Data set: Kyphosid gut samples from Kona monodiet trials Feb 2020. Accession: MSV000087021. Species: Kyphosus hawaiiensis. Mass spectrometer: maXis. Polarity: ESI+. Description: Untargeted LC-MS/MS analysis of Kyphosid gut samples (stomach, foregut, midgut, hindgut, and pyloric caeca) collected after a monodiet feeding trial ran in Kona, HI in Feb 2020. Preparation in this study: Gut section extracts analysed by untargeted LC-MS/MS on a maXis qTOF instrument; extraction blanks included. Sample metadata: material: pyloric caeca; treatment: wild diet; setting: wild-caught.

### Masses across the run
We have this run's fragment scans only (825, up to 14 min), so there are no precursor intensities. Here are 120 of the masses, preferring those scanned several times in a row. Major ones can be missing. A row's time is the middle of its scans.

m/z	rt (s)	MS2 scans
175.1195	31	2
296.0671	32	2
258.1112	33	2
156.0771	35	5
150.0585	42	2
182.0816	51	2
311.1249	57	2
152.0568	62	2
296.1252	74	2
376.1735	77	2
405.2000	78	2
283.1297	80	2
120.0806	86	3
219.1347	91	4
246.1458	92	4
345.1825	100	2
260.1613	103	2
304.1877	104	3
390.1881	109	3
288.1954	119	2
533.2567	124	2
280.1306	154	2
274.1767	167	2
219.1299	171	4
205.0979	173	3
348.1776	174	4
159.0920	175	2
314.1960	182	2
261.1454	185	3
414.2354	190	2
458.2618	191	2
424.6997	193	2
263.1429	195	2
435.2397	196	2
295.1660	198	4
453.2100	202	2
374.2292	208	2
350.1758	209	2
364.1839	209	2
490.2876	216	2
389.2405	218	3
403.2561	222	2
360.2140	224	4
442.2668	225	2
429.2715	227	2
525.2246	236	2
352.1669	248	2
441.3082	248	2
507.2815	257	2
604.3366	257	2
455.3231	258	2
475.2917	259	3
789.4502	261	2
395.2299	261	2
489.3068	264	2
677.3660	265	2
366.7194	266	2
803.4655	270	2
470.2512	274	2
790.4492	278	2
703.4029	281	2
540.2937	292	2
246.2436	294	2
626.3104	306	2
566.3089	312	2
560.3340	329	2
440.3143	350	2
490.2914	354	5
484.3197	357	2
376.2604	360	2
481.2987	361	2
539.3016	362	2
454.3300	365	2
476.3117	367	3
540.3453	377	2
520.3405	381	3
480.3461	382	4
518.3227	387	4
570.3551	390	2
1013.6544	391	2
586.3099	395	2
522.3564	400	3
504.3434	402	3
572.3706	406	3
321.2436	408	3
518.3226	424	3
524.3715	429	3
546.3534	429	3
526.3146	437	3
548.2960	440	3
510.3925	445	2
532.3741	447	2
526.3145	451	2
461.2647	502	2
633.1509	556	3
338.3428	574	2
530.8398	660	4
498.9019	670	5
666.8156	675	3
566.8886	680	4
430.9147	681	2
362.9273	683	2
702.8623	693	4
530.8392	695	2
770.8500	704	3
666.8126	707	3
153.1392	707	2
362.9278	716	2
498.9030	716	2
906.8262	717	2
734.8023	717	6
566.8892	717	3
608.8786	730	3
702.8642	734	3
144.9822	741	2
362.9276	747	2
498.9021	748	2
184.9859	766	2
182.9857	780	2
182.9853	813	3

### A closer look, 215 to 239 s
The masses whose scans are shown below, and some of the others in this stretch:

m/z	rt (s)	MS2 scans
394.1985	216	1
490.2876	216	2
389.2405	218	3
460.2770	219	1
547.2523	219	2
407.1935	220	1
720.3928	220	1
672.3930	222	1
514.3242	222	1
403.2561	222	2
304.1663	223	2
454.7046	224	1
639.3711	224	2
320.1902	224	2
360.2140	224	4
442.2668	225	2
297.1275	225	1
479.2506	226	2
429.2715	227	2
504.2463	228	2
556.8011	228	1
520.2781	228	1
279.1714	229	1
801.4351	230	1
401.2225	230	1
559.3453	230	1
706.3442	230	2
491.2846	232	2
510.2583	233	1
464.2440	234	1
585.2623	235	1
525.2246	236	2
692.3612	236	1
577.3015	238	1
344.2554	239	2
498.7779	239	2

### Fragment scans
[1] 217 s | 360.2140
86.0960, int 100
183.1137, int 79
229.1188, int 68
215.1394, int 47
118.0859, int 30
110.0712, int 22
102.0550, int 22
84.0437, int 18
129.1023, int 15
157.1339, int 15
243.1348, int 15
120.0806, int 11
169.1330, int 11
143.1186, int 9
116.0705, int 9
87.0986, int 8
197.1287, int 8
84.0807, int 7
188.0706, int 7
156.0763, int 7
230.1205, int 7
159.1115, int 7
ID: Likely formula C16H29N3O6 ([M+H]+, ion C16H30N3O6+). Confidence 0.87.
Fragment ions:
- 84.0437 C4H6NO+
- 84.0807 C5H10N+
- 86.0960 C5H12N+
- 102.0550 C4H8NO2+
- 110.0712 C5H8N3+
- 116.0705 C5H10NO2+
- 118.0859 C5H12NO2+
- 120.0806 C8H10N+
- 129.1023 C6H13N2O+
- 156.0763 C6H10N3O2+
- 157.1339 C8H17N2O+
- 159.1115 C7H15N2O2+
- 169.1330 C9H17N2O+
- 188.0706 C11H10NO2+
- 197.1287 C10H17N2O2+
- 215.1394 C10H19N2O3+
- 229.1188 C10H17N2O4+
- 243.1348 C11H19N2O4+

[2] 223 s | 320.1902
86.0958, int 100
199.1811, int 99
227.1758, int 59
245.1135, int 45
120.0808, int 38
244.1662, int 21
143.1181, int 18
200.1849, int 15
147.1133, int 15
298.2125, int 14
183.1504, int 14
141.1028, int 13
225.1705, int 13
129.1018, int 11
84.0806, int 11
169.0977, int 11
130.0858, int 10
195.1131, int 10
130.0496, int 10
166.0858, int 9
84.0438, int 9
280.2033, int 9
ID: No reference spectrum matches. No formula scored well. Fragments with one fitting formula: 130.0496 C5H8NO3+, 120.0808 C8H10N+, 86.0958 C5H12N+, 84.0806 C5H10N+, 84.0438 C4H6NO+.

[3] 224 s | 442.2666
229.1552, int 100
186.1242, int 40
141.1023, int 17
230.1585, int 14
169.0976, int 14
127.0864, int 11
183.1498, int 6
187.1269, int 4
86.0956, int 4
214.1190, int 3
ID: Likely formula C20H35N5O6 ([M+H]+, ion C20H36N5O6+). Confidence 0.99.
Fragment ions:
- 86.0956 C5H12N+
- 127.0864 C6H11N2O+
- 141.1023 C7H13N2O+
- 169.0976 C8H13N2O2+
- 183.1498 C10H19N2O+
- 186.1242 C8H16N3O2+
- 229.1552 C11H21N2O3+
Candidates for C20H35N5O6 [M+H]+, with the chance of each:
- CCC(C)C(NC(=O)C1CCCN1C(=O)C(NC(=O)C(N)CC(N)=O)C(C)C)C(=O)O (in silico), p=12%
- CC(C)CC(NC(=O)C1CCCN1C(=O)C(NC(=O)C(N)CC(N)=O)C(C)C)C(=O)O (in silico), p=6%
- none of these, p=82%

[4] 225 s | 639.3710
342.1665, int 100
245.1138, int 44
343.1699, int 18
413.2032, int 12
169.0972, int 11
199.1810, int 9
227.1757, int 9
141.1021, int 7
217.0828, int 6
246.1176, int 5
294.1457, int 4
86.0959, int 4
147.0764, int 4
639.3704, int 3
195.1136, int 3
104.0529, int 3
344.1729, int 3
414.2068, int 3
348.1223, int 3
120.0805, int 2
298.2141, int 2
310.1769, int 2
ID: Likely formula C30H50N6O9 ([M+H]+, ion C30H51N6O9+). Confidence 0.95.
Fragment ions:
- 86.0959 C5H12N+
- 141.1021 C7H13N2O+
- 169.0972 C8H13N2O2+
- 199.1810 C11H23N2O+
- 217.0828 C9H9N6O+
- 227.1757 C12H23N2O2+
- 413.2032 C18H29N4O7+
- 639.3704 C30H51N6O9+ precursor

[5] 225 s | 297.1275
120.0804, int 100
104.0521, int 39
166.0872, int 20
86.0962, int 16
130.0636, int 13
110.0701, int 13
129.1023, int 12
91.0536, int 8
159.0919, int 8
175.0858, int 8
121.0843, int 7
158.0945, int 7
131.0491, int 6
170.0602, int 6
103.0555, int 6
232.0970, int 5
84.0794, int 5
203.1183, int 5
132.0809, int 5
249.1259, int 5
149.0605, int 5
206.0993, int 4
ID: Likely H-Met-Phe-OH, CSCCC(N)C(=O)NC(Cc1ccccc1)C(=O)O or a close isomer (C14H20N2O3S, [M+H]+). Confidence 0.81.
Fragment ions:
- 86.0962 C5H12N+
- 91.0536 C7H7+
- 104.0521 C4H10NS+
- 120.0804 C8H10N+
- 129.1023 C6H13N2O+
- 131.0491 C9H7O+
- 132.0809 C9H10N+
- 159.0919 C10H11N2+
- 170.0602 C11H8NO+
- 175.0858 C10H11N2O+
- 203.1183 C12H15N2O+ (C2H6O2S lost)
- 206.0993 C12H16NS+ (C2H5NO3 lost)
- 232.0970 C13H14NO3+
Candidates for C14H20N2O3S [M+H]+, with the chance of each:
- H-Met-Phe-OH, CSCCC(N)C(=O)NC(Cc1ccccc1)C(=O)O, p=47%
- none of these, p=53%

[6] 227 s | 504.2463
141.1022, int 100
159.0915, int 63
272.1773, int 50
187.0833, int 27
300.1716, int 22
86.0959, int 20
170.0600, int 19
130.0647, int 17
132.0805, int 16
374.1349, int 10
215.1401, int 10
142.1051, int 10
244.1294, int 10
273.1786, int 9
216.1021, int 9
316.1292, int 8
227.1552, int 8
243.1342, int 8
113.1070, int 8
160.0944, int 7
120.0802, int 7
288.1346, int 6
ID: Likely formula C24H33N5O7 ([M+H]+, ion C24H34N5O7+). Confidence 0.99.
Fragment ions:
- 86.0959 C5H12N+
- 113.1070 C6H13N2+
- 120.0802 C8H10N+
- 130.0647 C9H8N+
- 132.0805 C9H10N+
- 141.1022 C7H13N2O+
- 159.0915 C10H11N2+
- 170.0600 C11H8NO+
- 215.1401 C13H17N3+•
- 216.1021 C13H14NO2+
- 243.1342 C11H19N2O4+
- 244.1294 C10H18N3O4+
- 272.1773 C18H24O2+•
- 288.1346 C15H18N3O3+
- 316.1292 C16H18N3O4+
- 374.1349 C18H20N3O6+
Candidates for C24H33N5O7 [M+H]+, with the chance of each:
- CC(C)CC(N)C(=O)NC(Cc1c[nH]c2ccccc12)C(=O)NC(CCC(=O)O)C(=O)NCC(=O)O (in silico), p=12%
- CC(C)CC(NC(=O)C(N)Cc1c[nH]c2ccccc12)C(=O)NC(CCC(=O)O)C(=O)NCC(=O)O (in silico), p=3%
- none of these, p=85%

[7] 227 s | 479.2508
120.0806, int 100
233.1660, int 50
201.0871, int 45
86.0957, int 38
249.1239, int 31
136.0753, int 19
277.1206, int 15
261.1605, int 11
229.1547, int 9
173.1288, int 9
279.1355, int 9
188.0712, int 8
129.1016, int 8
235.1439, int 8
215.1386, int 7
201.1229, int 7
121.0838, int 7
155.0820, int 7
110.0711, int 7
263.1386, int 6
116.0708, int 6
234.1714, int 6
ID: [M+H]+ of C23H34N4O7; a weak lead is Glu-Leu-Phe-Ala, CC(C)CC(NC(=O)C(N)CCC(=O)O)C(=O)NC(Cc1ccccc1)C(=O)NC(C)C(=O)O or something close to it. Confidence 0.51.
Fragment ions:
- 86.0957 C5H12N+
- 110.0711 C5H8N3+
- 116.0708 C5H10NO2+
- 120.0806 C8H10N+
- 129.1016 C6H13N2O+
- 136.0753 C8H10NO+
- 155.0820 C7H11N2O2+
- 173.1288 C8H17N2O2+
- 188.0712 C11H10NO2+
- 201.0871 C8H13N2O4+
- 201.1229 C9H17N2O3+
- 215.1386 C10H19N2O3+
- 229.1547 C11H21N2O3+
- 235.1439 C13H19N2O2+
- 249.1239 C13H17N2O3+
- 261.1605 C15H21N2O2+
- 263.1386 C14H19N2O3+

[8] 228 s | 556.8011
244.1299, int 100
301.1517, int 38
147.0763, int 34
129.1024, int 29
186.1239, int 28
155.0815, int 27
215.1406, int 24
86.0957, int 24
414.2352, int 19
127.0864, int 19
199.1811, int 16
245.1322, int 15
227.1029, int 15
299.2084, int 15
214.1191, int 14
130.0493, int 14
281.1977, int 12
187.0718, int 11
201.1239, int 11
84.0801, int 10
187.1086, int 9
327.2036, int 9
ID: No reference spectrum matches. No formula scored well. Fragments with one fitting formula: 130.0493 C5H8NO3+, 129.1024 C6H13N2O+, 127.0864 C6H11N2O+, 86.0957 C5H12N+, 84.0801 C5H10N+.

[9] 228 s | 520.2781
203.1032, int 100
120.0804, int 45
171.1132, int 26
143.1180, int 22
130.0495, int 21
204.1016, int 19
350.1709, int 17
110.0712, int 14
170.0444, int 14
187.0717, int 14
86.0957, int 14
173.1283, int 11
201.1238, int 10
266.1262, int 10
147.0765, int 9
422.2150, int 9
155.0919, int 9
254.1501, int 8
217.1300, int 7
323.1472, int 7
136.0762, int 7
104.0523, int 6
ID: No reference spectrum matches. No formula scored well. Fragments with one fitting formula: 155.0919 C6H11N4O+, 143.1180 C7H15N2O+, 136.0762 C8H10NO+, 130.0495 C5H8NO3+, 120.0804 C8H10N+, 86.0957 C5H12N+.

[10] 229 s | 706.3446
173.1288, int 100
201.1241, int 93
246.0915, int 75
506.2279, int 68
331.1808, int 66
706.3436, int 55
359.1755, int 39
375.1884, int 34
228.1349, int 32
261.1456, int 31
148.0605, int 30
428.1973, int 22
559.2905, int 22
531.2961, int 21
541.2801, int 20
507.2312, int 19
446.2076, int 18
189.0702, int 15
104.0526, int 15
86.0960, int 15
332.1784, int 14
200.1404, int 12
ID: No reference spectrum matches. No formula scored well. Fragments with one fitting formula: 86.0960 C5H12N+.

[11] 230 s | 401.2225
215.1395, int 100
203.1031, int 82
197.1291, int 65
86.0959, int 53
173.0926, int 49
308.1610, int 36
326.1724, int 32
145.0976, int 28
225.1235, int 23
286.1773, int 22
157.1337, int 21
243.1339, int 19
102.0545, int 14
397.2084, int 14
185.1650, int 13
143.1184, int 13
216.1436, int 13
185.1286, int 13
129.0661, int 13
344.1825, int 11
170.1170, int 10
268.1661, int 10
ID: Ion formula probably C18H33N4O4S+. Another ion of the same compound would help confirm this. Confidence 0.74.
Fragment ions:
- 86.0959 C5H12N+
- 102.0545 C4H8NO2+
- 129.0661 C5H9N2O2+
- 143.1184 C7H15N2O+
- 145.0976 C6H13N2O2+
- 157.1337 C8H17N2O+
- 170.1170 C9H16NO2+
- 173.0926 C7H13N2O3+
- 185.1286 C9H17N2O2+
- 185.1650 C10H21N2O+
- 197.1291 C10H17N2O2+
- 203.1031 C8H15N2O4+
- 215.1395 C10H19N2O3+
- 225.1235 C11H17N2O3+
- 243.1339 C11H19N2O4+
- 286.1773 C16H22N4O+•
- 308.1610 C15H22N3O4+

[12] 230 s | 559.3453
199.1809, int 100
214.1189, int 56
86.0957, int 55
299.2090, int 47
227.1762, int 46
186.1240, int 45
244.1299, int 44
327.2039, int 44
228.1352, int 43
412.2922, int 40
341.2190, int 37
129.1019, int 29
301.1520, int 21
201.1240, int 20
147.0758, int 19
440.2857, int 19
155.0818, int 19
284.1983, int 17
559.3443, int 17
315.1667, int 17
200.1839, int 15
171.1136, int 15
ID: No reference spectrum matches. No formula scored well. Fragments with one fitting formula: 147.0758 C5H11N2O3+, 86.0957 C5H12N+.

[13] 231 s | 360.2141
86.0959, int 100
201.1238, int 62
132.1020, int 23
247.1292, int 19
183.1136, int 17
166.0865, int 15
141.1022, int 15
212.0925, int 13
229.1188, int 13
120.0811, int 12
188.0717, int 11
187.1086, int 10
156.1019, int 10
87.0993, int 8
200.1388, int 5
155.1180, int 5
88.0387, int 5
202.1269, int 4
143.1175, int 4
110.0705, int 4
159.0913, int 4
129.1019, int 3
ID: Likely formula C16H29N3O6 ([M+H]+, ion C16H30N3O6+). Confidence 0.95.
Fragment ions:
- 86.0959 C5H12N+
- 88.0387 C3H6NO2+
- 120.0811 C8H10N+
- 132.1020 C6H14NO2+
- 141.1022 C7H13N2O+
- 143.1175 C7H15N2O+
- 155.1180 C8H15N2O+
- 156.1019 C8H14NO2+
- 166.0865 C9H12NO2+
- 200.1388 C9H18N3O2+
- 201.1238 C9H17N2O3+
- 229.1188 C10H17N2O4+
- 247.1292 C10H19N2O5+
Candidates for C16H29N3O6 [M+H]+, with the chance of each:
- Ile-Asp-Ile, CCC(C)C(N)C(=O)NC(CC(=O)O)C(=O)NC(C(=O)O)C(C)CC, p=13%
- Leu-Asp-Ile, CCC(C)C(NC(=O)C(CC(=O)O)NC(=O)C(N)CC(C)C)C(=O)O, p=8%
- Ile-Asp-Leu, CCC(C)C(N)C(=O)NC(CC(=O)O)C(=O)NC(CC(C)C)C(=O)O, p=6%
- Leu-Asp-Leu, CC(C)CC(N)C(=O)NC(CC(=O)O)C(=O)NC(CC(C)C)C(=O)O, p=6%
- none of these, p=67%

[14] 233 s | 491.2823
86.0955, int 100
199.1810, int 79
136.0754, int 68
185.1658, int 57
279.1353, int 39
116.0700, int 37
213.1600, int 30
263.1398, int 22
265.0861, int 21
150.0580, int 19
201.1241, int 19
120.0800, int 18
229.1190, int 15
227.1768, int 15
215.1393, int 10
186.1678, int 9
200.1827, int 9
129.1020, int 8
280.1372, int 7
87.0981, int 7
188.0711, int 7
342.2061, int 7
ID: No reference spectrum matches. No formula scored well. Fragments with one fitting formula: 120.0800 C8H10N+, 116.0700 C5H10NO2+, 86.0955 C5H12N+.

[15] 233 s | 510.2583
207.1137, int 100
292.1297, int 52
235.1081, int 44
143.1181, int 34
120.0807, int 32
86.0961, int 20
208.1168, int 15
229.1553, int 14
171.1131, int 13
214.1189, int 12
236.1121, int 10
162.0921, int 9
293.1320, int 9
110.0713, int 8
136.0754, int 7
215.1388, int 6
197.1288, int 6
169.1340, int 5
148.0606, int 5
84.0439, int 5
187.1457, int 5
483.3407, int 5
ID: The ion is C23H36N5O8+. Confidence 0.99.
Fragment ions:
- 84.0439 C4H6NO+
- 86.0961 C5H12N+
- 110.0713 C5H8N3+
- 120.0807 C8H10N+
- 136.0754 C8H10NO+
- 143.1181 C7H15N2O+
- 169.1340 C9H17N2O+
- 171.1131 C8H15N2O2+
- 197.1288 C10H17N2O2+
- 214.1189 C9H16N3O3+
- 215.1388 C10H19N2O3+
- 229.1553 C11H21N2O3+
- 235.1081 C12H15N2O3+

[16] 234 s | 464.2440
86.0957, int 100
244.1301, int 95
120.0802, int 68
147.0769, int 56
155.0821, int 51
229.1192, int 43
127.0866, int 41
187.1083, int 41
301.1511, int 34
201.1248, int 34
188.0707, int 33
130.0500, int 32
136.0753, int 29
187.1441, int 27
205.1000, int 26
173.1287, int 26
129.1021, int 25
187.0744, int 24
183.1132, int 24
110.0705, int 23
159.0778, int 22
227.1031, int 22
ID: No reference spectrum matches. No formula scored well. Fragments with one fitting formula: 130.0500 C5H8NO3+, 129.1021 C6H13N2O+, 127.0866 C6H11N2O+, 120.0802 C8H10N+, 110.0705 C5H8N3+, 86.0957 C5H12N+.

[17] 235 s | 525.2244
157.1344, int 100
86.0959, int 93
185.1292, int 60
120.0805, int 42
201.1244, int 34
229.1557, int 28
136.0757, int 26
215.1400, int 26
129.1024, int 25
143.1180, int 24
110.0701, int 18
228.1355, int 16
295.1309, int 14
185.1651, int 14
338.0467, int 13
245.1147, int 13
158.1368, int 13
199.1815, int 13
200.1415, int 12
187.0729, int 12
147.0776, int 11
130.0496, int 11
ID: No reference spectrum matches. No formula scored well. Fragments with one fitting formula: 143.1180 C7H15N2O+, 136.0757 C8H10NO+, 130.0496 C5H8NO3+, 129.1024 C6H13N2O+, 120.0805 C8H10N+, 110.0701 C5H8N3+, 86.0959 C5H12N+.

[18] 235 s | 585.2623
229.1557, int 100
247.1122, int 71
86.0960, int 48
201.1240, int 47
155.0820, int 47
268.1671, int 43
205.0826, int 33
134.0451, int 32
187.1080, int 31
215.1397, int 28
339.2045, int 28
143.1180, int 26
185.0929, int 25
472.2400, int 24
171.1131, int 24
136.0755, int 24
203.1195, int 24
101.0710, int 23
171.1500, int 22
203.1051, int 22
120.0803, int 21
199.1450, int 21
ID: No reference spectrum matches. Candidate ion formulas, none certain: C22H41N4O14+, score 0.09. Fragments with one fitting formula: 143.1180 C7H15N2O+, 120.0803 C8H10N+, 101.0710 C4H9N2O+, 86.0960 C5H12N+.

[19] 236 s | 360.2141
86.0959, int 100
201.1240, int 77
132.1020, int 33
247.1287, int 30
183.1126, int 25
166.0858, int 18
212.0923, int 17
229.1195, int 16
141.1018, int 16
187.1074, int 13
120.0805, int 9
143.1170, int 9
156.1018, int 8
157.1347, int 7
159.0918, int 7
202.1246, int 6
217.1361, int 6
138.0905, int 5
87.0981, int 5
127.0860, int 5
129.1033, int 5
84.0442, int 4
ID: Likely formula C16H29N3O6 ([M+H]+, ion C16H30N3O6+). Confidence 0.95.
Fragment ions:
- 84.0442 C4H6NO+
- 86.0959 C5H12N+
- 120.0805 C8H10N+
- 127.0860 C6H11N2O+
- 132.1020 C6H14NO2+
- 138.0905 C8H12NO+
- 141.1018 C7H13N2O+
- 143.1170 C7H15N2O+
- 156.1018 C8H14NO2+
- 159.0918 C10H11N2+
- 166.0858 C9H12NO2+
- 183.1126 C9H15N2O2+
- 187.1074 C8H15N2O3+
- 201.1240 C9H17N2O3+
- 212.0923 C10H14NO4+
- 229.1195 C13H15N3O+•
- 247.1287 C10H19N2O5+
Candidates for C16H29N3O6 [M+H]+, with the chance of each:
- Ile-Asp-Ile, CCC(C)C(N)C(=O)NC(CC(=O)O)C(=O)NC(C(=O)O)C(C)CC, p=13%
- Leu-Asp-Ile, CCC(C)C(NC(=O)C(CC(=O)O)NC(=O)C(N)CC(C)C)C(=O)O, p=8%
- Ile-Asp-Leu, CCC(C)C(N)C(=O)NC(CC(=O)O)C(=O)NC(CC(C)C)C(=O)O, p=6%
- Leu-Asp-Leu, CC(C)CC(N)C(=O)NC(CC(=O)O)C(=O)NC(CC(C)C)C(=O)O, p=6%
- none of these, p=67%

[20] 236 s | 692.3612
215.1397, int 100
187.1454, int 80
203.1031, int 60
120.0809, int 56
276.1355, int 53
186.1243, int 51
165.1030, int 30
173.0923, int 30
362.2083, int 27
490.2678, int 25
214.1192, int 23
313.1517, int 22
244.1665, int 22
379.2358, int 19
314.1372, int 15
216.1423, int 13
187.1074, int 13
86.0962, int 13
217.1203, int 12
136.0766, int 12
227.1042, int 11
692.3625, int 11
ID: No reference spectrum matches. No formula scored well. Fragments with one fitting formula: 120.0809 C8H10N+, 86.0962 C5H12N+.

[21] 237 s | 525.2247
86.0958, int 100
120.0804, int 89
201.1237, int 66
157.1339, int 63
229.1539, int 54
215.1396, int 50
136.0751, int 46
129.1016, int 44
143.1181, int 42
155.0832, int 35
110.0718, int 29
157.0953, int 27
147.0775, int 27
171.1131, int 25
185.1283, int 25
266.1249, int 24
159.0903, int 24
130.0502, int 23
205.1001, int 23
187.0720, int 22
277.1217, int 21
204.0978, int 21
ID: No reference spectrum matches. No formula scored well. Fragments with one fitting formula: 157.1339 C8H17N2O+, 143.1181 C7H15N2O+, 130.0502 C5H8NO3+, 120.0804 C8H10N+, 86.0958 C5H12N+.

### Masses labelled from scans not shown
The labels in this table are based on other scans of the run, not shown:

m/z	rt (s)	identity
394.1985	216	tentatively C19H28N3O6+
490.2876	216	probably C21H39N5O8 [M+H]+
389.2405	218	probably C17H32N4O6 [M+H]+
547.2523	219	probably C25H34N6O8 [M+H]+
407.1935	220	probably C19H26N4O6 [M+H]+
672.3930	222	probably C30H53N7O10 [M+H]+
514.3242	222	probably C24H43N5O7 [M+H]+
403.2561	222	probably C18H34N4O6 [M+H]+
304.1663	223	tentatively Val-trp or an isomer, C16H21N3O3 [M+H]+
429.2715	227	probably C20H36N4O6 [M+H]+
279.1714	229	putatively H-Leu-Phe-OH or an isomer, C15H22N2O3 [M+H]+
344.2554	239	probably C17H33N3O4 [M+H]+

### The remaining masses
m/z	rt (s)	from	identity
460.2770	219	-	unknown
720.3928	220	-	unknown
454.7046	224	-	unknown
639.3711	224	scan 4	probably C30H50N6O9 [M+H]+
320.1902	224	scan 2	unknown
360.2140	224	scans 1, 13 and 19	probably C16H29N3O6 [M+H]+
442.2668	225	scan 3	probably C20H35N5O6 [M+H]+
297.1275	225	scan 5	likely H-Met-Phe-OH or an isomer, C14H20N2O3S [M+H]+
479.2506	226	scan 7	tentatively Glu-Leu-Phe-Ala or an isomer, C23H34N4O7 [M+H]+
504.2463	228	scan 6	probably C24H33N5O7 [M+H]+
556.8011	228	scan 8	unknown
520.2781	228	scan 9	unknown
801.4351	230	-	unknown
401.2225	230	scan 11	tentatively C18H33N4O4S+
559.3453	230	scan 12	unknown
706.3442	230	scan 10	unknown
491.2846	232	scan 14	unknown
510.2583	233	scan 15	C23H36N5O8+
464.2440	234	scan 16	unknown
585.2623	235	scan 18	unknown
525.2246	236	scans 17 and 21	unknown
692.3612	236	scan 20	unknown
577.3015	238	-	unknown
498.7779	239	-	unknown